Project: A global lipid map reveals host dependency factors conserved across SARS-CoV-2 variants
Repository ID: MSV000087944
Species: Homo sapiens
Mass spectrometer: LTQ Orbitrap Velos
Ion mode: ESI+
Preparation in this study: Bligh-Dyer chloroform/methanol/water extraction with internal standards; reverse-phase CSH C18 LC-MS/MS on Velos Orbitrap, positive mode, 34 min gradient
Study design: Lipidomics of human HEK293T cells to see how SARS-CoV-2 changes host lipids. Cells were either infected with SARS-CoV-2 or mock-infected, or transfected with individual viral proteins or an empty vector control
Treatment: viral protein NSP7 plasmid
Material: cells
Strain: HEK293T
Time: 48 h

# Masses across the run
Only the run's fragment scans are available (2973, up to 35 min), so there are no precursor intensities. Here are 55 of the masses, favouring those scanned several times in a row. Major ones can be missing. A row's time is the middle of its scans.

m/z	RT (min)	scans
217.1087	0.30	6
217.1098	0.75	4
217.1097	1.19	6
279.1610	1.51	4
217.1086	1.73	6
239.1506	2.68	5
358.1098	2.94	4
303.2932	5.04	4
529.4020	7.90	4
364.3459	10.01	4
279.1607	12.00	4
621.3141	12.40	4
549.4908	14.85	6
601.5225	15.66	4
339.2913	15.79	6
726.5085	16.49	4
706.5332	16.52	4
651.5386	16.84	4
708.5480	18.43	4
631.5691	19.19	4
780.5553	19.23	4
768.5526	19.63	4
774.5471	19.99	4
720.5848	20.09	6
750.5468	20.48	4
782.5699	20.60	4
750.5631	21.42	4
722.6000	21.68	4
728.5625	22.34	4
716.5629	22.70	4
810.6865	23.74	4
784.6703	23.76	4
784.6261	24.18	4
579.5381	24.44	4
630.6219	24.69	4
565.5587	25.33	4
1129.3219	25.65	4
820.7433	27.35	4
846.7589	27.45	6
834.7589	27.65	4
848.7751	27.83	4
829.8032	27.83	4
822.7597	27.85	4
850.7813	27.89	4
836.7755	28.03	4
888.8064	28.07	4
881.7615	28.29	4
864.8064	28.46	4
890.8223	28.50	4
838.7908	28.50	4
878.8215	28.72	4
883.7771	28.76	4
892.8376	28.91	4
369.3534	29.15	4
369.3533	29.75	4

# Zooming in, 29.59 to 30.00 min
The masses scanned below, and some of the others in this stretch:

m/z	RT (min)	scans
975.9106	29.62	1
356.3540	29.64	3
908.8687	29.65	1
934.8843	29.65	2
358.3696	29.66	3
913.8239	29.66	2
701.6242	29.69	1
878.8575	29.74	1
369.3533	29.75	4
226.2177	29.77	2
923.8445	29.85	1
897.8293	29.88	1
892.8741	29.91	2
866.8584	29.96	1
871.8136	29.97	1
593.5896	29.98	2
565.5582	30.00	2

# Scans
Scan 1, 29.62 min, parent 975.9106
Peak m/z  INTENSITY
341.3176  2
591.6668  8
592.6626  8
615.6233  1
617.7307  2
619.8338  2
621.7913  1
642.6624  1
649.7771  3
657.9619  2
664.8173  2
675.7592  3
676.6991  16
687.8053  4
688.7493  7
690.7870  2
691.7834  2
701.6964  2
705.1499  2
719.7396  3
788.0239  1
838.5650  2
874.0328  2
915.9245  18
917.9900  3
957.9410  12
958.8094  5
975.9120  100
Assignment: Tentative composition C61H119N2O6+. This ion alone may not settle the call.

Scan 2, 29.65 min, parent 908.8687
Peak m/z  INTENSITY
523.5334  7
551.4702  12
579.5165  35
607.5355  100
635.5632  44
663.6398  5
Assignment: The ion is C57H114NO6+. Much of the strong signal is not assigned to this ion.

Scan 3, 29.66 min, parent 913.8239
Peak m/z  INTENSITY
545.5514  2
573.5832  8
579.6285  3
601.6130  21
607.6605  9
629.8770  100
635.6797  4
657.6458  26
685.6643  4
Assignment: The ion is C57H110NaO6+. This scan alone may not settle the call.

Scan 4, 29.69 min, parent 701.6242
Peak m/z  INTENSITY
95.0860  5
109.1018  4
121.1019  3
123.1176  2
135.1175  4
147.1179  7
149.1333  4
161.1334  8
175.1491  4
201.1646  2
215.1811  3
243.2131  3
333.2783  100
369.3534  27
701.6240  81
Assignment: Tentatively the lipid CE 20:1 (C47H82O2, [M+Na]+). Confidence 0.58.
Fragment ions:
  m/z 95.0860 C7H11+
  m/z 109.1018 C8H13+
  m/z 135.1175 C10H15+
  m/z 147.1179 C11H15+
  m/z 149.1333 C11H17+
  m/z 161.1334 C12H17+
  m/z 333.2783 C20H38NaO2+
  m/z 369.3534 C27H45+
  m/z 701.6240 C47H82NaO2+ (precursor)

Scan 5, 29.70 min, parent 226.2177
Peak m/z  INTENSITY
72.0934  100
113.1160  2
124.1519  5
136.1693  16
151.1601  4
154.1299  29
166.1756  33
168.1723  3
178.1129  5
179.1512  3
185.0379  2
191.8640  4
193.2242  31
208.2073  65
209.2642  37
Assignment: The ion is C14H28NO+. Confidence 0.91.
Fragment ions:
  m/z 208.2073 C14H26N+ (H2O lost)

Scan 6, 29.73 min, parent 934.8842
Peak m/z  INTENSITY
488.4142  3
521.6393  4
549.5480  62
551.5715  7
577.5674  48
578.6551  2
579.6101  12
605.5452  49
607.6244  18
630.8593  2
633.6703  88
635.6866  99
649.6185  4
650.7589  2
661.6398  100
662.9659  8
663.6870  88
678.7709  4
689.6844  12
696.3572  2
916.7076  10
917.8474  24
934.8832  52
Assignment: Tentative composition C59H116NO6+.

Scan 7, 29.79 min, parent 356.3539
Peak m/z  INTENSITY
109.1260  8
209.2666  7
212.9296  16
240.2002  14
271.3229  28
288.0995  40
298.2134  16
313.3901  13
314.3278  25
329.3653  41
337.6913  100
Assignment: Tentative composition C22H46NO2+. Much of the strong signal is not assigned to this ion.

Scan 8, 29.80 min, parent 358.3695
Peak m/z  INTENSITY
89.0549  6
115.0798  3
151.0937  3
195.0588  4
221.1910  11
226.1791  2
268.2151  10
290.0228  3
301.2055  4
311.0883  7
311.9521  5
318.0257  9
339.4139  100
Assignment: Tentative composition C22H48NO2+. Much of the strong signal is not assigned to this ion.

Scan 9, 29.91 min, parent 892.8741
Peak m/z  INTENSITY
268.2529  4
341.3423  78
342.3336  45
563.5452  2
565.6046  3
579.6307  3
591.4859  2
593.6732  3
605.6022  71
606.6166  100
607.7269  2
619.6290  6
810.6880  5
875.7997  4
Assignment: Tentative composition C57H114NO5+.

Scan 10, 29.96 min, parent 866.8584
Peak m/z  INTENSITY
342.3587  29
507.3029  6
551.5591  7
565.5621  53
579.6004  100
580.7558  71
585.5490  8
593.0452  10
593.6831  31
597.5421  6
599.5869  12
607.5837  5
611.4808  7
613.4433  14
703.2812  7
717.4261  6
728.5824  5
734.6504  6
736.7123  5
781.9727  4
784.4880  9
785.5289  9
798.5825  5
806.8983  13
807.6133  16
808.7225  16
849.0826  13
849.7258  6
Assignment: Tentative composition C55H112NO5+. This scan alone may not settle the call.

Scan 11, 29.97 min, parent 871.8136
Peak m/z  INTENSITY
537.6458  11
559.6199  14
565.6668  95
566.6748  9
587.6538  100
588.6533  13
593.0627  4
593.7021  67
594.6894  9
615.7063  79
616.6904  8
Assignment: Tentative composition C55H108NaO5+. This ion alone may not settle the call.

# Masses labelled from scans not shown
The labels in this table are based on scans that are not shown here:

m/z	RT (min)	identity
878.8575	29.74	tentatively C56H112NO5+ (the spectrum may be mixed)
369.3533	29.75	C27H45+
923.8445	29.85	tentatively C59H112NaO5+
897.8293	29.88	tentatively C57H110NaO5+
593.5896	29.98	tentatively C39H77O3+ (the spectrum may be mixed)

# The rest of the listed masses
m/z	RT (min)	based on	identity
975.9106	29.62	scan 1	tentatively C61H119N2O6+
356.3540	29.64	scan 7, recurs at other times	tentatively C22H46NO2+ (the spectrum may be mixed) (perhaps background, or a peak's tail)
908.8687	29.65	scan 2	probably C57H114NO6+ (the spectrum may be mixed)
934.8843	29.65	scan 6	tentatively C59H116NO6+
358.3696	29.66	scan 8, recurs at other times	tentatively C22H48NO2+ (the spectrum may be mixed) (perhaps background, or a peak's tail)
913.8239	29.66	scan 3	probably C57H110NaO6+
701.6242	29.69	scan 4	tentatively CE 20:1, C47H82O2 [M+Na]+
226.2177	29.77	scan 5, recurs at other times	C14H28NO+ (perhaps background, or a peak's tail)
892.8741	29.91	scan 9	tentatively C57H114NO5+
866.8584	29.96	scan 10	tentatively C55H112NO5+
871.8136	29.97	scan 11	tentatively C55H108NaO5+
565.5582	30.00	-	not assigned